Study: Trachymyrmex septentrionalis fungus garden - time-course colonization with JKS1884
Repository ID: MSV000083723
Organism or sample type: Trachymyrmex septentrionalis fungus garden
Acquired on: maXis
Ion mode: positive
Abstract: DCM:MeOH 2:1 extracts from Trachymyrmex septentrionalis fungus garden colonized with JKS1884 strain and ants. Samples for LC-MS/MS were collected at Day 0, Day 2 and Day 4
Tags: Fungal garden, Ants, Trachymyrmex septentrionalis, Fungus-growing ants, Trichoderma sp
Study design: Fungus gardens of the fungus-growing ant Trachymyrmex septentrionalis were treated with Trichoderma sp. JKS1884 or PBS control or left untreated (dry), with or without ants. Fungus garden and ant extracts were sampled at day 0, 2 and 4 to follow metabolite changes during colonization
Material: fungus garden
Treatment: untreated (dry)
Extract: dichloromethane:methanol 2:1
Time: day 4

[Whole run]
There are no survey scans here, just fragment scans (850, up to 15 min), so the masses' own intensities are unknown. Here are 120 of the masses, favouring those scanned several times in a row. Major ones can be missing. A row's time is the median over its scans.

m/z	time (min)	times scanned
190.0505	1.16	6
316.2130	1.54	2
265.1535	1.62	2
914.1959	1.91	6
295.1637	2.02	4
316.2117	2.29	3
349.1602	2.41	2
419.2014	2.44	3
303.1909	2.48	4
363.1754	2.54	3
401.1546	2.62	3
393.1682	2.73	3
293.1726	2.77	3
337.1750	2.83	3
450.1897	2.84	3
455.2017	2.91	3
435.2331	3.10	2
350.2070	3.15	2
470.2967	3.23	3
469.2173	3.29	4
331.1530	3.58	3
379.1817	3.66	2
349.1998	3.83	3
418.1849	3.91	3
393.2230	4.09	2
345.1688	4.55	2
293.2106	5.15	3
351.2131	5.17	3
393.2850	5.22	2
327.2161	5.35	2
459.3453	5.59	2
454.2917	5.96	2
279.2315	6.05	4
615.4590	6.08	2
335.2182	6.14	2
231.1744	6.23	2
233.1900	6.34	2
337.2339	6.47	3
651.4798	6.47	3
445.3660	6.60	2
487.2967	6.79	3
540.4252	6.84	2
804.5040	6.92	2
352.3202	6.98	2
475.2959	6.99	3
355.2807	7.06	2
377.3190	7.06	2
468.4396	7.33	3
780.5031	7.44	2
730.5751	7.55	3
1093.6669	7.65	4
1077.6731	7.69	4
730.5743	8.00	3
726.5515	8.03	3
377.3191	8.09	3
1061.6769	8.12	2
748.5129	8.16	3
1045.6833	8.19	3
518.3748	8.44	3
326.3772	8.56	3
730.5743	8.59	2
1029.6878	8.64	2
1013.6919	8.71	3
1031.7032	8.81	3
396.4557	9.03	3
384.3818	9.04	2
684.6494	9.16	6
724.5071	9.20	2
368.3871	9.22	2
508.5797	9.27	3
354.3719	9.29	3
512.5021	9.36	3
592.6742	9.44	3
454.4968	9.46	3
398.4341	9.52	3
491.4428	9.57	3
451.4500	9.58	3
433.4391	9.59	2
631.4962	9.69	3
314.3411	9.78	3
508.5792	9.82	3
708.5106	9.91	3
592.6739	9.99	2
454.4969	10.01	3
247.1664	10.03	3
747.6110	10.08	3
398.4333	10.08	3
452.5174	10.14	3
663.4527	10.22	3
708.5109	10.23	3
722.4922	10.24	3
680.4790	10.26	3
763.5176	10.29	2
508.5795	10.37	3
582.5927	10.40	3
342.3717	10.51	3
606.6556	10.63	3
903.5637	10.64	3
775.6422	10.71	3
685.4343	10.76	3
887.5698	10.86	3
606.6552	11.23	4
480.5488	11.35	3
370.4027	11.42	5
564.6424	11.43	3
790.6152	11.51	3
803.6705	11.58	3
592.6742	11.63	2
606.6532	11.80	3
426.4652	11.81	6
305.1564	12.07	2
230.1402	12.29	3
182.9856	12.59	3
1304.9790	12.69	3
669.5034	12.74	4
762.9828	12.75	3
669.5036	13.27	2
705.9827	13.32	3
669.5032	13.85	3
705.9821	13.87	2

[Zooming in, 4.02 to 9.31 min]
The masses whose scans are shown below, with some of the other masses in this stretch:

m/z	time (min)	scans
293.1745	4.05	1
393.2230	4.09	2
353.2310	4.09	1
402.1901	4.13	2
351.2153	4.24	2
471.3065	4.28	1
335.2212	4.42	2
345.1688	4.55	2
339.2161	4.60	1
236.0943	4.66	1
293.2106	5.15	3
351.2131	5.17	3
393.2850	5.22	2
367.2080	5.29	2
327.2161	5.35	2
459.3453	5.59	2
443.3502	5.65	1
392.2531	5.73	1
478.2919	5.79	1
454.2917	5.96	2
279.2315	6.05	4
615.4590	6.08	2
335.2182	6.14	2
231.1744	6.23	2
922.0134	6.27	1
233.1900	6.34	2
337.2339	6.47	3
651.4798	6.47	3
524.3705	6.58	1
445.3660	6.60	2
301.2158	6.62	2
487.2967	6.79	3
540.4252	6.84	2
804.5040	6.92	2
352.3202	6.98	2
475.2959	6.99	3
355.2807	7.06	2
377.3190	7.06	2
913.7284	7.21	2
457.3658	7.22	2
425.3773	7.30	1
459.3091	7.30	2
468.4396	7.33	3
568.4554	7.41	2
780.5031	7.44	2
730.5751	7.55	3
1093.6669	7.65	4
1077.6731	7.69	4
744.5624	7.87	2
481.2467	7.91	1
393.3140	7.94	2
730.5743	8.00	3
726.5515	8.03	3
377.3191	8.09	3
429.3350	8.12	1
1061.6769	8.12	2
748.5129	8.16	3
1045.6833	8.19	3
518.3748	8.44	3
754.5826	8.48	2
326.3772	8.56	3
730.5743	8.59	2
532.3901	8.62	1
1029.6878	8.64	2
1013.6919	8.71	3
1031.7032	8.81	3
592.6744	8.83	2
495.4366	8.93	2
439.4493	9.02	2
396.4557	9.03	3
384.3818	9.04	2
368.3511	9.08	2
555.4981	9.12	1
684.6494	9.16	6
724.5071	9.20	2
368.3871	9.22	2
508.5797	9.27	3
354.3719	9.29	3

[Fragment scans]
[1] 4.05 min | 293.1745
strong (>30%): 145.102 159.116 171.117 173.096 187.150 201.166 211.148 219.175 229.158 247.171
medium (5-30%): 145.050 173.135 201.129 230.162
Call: Likely formula C17H24O4 ([M+H]+, ion C17H25O4+).
Chance of each structure for C17H24O4 [M+H]+:
Aquilarabietic acid K, CC1(C(=O)O)CCCC2(C)C3CCC(=O)CC3C(=O)CC12, p=0.37
CC1(C(=O)O)CCCC2(C)C3CCC(=O)C(O)=C3CCC12, p=0.06
CC1(C(=O)O)CCCC2(C)C1CCC13OC1C(=O)CCC23, p=0.04
other, p=0.53
Peak formulas, by exact mass:
247.171: C16H23O2+
219.175: C15H23O+
211.148: C16H19+
201.166: C15H21+
201.129: C14H17O+
187.150: C14H19+
173.135: C13H17+
171.117: C13H15+
145.102: C11H13+
145.050: C6H9O4+

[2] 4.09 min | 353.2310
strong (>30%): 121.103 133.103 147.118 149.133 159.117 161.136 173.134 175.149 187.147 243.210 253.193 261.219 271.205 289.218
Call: Likely formula C20H32O5 ([M+H]+, ion C20H33O5+).
Peak formulas, by exact mass:
289.218: C19H29O2+
175.149: C13H19+
173.134: C13H17+
159.117: C12H15+
149.133: C11H17+
147.118: C11H15+
133.103: C10H13+
121.103: C9H13+

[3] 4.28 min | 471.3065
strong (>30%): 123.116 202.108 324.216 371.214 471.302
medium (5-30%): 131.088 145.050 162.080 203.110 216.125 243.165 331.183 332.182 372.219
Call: No confident formula. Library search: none.

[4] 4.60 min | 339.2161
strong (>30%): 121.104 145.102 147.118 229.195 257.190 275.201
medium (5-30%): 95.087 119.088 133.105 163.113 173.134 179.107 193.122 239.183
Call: Likely formula C19H30O5 ([M+H]+, ion C19H31O5+).
Peak formulas, by exact mass:
275.201: C18H27O2+
257.190: C18H25O+
229.195: C17H25+
193.122: C12H17O2+
179.107: C11H15O2+
173.134: C13H17+
163.113: C11H15O+
147.118: C11H15+
145.102: C11H13+

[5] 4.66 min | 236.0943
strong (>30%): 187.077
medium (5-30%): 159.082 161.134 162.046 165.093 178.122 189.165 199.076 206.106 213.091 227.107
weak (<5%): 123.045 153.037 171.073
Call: Fragments with one fitting formula: 165.093 C10H13O2+. No confident formula. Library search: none.

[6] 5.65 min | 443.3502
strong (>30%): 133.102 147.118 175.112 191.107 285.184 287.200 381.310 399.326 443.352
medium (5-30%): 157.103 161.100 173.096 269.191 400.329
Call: Ion formula C29H47O3+; adduct and structure open. Likely class: Steroids and steroid derivatives.
Peak formulas, by exact mass:
443.352: precursor
399.326: C27H43O2+
269.191: C19H25O+
191.107: C12H15O2+
175.112: C12H15O+
173.096: C12H13O+
157.103: C12H13+
147.118: C11H15+
133.102: C10H13+

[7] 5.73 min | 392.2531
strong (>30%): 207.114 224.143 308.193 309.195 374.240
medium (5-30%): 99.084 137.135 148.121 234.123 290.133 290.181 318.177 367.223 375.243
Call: Likely formula C21H33N3O4 ([M+H]+, ion C21H34N3O4+).

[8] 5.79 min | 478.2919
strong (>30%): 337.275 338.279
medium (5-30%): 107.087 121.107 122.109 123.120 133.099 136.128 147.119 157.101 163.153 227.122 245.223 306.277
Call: Lipid: LPE 18:2 (C23H44NO7P, [M+H]+). Double-bond position and branching are not determined.
Peak formulas, by exact mass:
337.275: C21H37O3+
157.101: C12H13+
147.119: C11H15+
107.087: C8H11+

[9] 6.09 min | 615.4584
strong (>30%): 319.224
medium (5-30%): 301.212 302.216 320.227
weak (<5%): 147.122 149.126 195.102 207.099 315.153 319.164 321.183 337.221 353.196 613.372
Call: Ion formula C36H64NaO6+; adduct and structure open.
Peak formulas, by exact mass:
319.224: C18H32NaO3+

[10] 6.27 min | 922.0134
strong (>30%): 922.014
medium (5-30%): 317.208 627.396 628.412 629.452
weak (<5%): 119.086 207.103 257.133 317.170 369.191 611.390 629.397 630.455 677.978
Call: Fragments with one fitting formula: 119.086 C9H11+. No confident formula. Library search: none.

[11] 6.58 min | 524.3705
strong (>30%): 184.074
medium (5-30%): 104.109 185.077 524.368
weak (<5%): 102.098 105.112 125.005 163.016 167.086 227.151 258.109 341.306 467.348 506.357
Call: Ion formula C26H55NO7P+; adduct and structure open. Likely class: Glycerophospholipids. This scan alone may not settle the call.
Peak formulas, by exact mass:
524.368: precursor
184.074: C5H15NO4P+

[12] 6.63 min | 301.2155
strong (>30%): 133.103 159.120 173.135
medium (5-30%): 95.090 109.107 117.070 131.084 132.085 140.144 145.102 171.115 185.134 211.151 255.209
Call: Ion formula C20H29O2+; adduct and structure open. Likely class: Prenol lipids.
Peak formulas, by exact mass:
185.134: C14H17+
173.135: C13H17+
145.102: C11H13+
133.103: C10H13+
117.070: C9H9+

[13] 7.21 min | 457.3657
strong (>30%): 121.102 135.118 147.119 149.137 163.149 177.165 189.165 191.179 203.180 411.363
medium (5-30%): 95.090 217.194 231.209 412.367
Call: Likely formula C30H48O3 ([M+H]+, ion C30H49O3+). Likely class: Prenol lipids.
Peak formulas, by exact mass:
411.363: C29H47O+
203.180: C15H23+
191.179: C14H23+
189.165: C14H21+
177.165: C13H21+
163.149: C12H19+
135.118: C10H15+
121.102: C9H13+

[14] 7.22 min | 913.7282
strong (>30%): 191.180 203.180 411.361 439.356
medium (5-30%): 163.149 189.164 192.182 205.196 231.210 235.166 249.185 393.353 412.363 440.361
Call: Appears at about the same time as scan 13, and together they fit one molecule, C30H48O3, as [M+H]+ there and [2M+H]+ here. The ion is then C60H97O6+.
Peak formulas, by exact mass:
439.356: C30H47O2+
393.353: C29H45+
249.185: C16H25O2+
205.196: C15H25+
203.180: C15H23+
191.180: C14H23+
189.164: C14H21+
163.149: C12H19+

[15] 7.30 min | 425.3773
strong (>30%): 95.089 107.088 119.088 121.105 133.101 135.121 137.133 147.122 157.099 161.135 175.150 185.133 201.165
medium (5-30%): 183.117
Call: Ion formula C30H49O+; adduct and structure open.

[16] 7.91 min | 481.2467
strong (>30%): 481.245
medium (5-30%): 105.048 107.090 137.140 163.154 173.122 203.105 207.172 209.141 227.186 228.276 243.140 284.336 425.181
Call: No confident formula. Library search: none.

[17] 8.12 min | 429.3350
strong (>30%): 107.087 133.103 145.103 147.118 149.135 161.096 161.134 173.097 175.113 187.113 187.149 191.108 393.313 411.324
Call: Likely formula C28H44O3 ([M+H]+, ion C28H45O3+). Likely class: Steroids and steroid derivatives.
Chance of each structure for C28H44O3 [M+H]+:
Ergosterol peroxide, CC(C)C(C)C=CC(C)C1CCC2C1(C)CCC1C23C=CC2(CC(O)CCC12C)OO3, p=0.30
CC(C)CC=CC(C)C1CCC2C1(C)CCC1C23C=CC2(CC(C)(O)CCC12C)OO3, p=0.09
CC(C)C(C)C=CC(C)C1CCC2(C)C1CCC1C3(C)CCC(O)CC34C=CC12OO4, p=0.04
other, p=0.57
Peak formulas, by exact mass:
191.108: C12H15O2+
187.149: C14H19+
187.113: C13H15O+
175.113: C12H15O+
173.097: C12H13O+
161.096: C11H13O+
147.118: C11H15+
133.103: C10H13+

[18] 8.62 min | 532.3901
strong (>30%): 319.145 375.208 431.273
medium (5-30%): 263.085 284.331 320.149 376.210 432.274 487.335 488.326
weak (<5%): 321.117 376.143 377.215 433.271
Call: Ion formula C32H55NO3P+; adduct and structure open. Likely class: Benzene and substituted derivatives.
Peak formulas, by exact mass:
487.335: C30H48O3P+
431.273: C26H40O3P+
375.208: C22H32O3P+
319.145: C18H24O3P+
284.331: C19H42N+

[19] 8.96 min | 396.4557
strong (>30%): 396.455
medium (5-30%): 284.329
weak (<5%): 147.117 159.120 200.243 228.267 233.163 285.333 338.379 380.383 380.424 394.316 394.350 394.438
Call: Tentative composition C27H58N+.

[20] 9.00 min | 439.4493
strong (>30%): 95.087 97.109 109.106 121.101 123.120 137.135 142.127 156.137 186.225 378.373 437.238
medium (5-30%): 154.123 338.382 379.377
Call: Tentative composition C29H59O2+.

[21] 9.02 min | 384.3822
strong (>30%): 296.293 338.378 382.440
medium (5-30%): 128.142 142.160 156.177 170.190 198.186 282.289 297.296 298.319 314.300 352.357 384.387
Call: Ion formula C24H50NO2+; adduct and structure open. This scan alone may not settle the call.

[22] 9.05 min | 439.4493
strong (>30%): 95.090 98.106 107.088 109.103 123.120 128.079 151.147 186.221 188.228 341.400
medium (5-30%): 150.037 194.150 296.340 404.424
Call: Tentative composition C29H59O2+.

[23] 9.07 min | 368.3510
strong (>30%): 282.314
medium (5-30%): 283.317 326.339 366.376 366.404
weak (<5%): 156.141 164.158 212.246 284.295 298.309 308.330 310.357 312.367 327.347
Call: Ion formula C23H46NO2+; adduct and structure open. This scan alone may not settle the call.

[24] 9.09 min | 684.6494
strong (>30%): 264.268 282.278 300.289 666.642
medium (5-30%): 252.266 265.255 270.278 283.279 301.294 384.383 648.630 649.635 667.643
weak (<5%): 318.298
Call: Tentative composition C42H86NO5+. This scan alone may not settle the call.

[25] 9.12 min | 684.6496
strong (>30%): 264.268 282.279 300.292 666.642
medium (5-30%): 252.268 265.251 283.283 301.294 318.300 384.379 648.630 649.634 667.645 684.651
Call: Tentatively the lipid Cer 42:0;O4 (C42H85NO5, [M+H]+).
Peak formulas, by exact mass:
684.651: precursor
666.642: C42H84NO4+
648.630: C42H82NO3+
318.300: C18H40NO3+
300.292: C18H38NO2+
282.279: C18H36NO+
264.268: C18H34N+
252.268: C17H34N+

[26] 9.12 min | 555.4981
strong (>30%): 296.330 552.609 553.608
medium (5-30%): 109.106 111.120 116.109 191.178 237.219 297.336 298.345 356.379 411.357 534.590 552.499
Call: Tentative composition C34H67O5+. This scan alone may not settle the call. Some main peaks are unassigned, so the spectrum may be mixed.

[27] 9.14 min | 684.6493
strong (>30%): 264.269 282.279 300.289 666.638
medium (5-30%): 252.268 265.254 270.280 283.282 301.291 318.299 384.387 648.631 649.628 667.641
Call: Tentative composition C42H86NO5+. This scan alone may not settle the call.

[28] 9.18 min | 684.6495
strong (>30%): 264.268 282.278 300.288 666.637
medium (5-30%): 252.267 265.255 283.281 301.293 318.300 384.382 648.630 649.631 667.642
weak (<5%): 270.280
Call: Tentative composition C42H86NO5+. This scan alone may not settle the call.

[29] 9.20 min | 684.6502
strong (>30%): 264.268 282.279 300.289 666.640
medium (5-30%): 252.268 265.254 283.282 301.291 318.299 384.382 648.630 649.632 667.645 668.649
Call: Likely formula C42H85NO5 ([M+H]+, ion C42H86NO5+). This scan alone may not settle the call.
Peak formulas, by exact mass:
666.640: C42H84NO4+
648.630: C42H82NO3+
282.279: C18H36NO+
265.254: C18H33O+
252.268: C17H34N+

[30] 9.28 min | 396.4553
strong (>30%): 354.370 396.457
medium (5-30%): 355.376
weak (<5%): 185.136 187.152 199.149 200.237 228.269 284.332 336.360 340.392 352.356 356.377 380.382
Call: Tentative composition C27H58N+. This scan alone may not settle the call.

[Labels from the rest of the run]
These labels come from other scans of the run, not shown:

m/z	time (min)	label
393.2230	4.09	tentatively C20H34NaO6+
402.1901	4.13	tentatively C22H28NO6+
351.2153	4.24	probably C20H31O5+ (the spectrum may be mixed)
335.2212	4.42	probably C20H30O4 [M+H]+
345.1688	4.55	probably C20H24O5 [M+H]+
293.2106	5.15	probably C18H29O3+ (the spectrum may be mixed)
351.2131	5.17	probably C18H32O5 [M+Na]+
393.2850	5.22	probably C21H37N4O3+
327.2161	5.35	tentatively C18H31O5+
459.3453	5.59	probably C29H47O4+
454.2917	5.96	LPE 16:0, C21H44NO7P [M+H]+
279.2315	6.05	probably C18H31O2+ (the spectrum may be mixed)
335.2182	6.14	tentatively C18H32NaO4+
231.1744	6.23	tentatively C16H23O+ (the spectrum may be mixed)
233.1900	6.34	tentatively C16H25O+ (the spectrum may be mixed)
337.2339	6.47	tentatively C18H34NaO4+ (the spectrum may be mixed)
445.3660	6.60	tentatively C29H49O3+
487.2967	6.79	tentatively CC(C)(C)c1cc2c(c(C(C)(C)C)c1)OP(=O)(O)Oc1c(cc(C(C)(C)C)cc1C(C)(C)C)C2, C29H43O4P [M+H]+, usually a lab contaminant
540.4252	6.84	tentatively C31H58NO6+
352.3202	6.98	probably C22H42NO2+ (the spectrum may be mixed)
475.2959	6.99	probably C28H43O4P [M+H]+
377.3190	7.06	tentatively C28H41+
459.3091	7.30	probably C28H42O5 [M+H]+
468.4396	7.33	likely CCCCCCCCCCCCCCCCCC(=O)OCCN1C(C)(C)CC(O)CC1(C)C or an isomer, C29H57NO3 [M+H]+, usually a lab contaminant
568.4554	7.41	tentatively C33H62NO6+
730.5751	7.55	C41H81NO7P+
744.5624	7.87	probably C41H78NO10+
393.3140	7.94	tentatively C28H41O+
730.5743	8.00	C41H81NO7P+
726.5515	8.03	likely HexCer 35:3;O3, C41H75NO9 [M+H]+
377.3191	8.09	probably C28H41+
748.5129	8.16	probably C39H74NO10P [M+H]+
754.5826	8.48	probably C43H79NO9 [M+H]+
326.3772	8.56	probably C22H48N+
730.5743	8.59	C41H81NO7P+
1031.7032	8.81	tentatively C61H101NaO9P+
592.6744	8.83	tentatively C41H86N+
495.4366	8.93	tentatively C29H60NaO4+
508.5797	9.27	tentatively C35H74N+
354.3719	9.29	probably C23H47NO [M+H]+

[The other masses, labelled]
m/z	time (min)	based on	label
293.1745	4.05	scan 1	probably C17H24O4 [M+H]+
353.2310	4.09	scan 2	probably C20H32O5 [M+H]+
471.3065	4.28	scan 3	unlabelled
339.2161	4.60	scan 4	probably C19H30O5 [M+H]+
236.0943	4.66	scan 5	unlabelled
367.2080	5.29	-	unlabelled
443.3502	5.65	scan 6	C29H47O3+
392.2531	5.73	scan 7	probably C21H33N3O4 [M+H]+
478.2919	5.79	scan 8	LPE 18:2, C23H44NO7P [M+H]+
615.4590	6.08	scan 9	C36H64NaO6+
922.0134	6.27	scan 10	unlabelled
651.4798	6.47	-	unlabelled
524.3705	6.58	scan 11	probably C26H55NO7P+
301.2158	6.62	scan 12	C20H29O2+
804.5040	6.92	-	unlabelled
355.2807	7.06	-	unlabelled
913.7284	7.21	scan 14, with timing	probably [2M+H]+ of the molecule that gives 457.3658 (C30H48O3)
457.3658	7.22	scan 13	probably C30H48O3 [M+H]+
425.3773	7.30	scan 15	probably C30H49O+
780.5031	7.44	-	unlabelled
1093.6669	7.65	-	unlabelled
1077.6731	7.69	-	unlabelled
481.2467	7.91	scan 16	unlabelled
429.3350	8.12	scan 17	probably C28H44O3 [M+H]+
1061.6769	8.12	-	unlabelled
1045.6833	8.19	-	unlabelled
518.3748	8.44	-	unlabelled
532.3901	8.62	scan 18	C32H55NO3P+
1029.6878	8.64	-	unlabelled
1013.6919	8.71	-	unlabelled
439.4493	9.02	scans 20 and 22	tentatively C29H59O2+
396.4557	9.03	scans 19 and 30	tentatively C27H58N+
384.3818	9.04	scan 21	probably C24H50NO2+
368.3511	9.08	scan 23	probably C23H46NO2+
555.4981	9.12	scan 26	tentatively C34H67O5+ (the spectrum may be mixed)
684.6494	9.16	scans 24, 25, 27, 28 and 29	tentatively Cer 42:0;O4, C42H85NO5 [M+H]+
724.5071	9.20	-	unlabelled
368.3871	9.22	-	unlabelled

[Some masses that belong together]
- At 7.22 min, 2 masses probably come from one molecule, C30H48O3: 457.3658 [M+H]+ and 913.7284 [2M+H]+.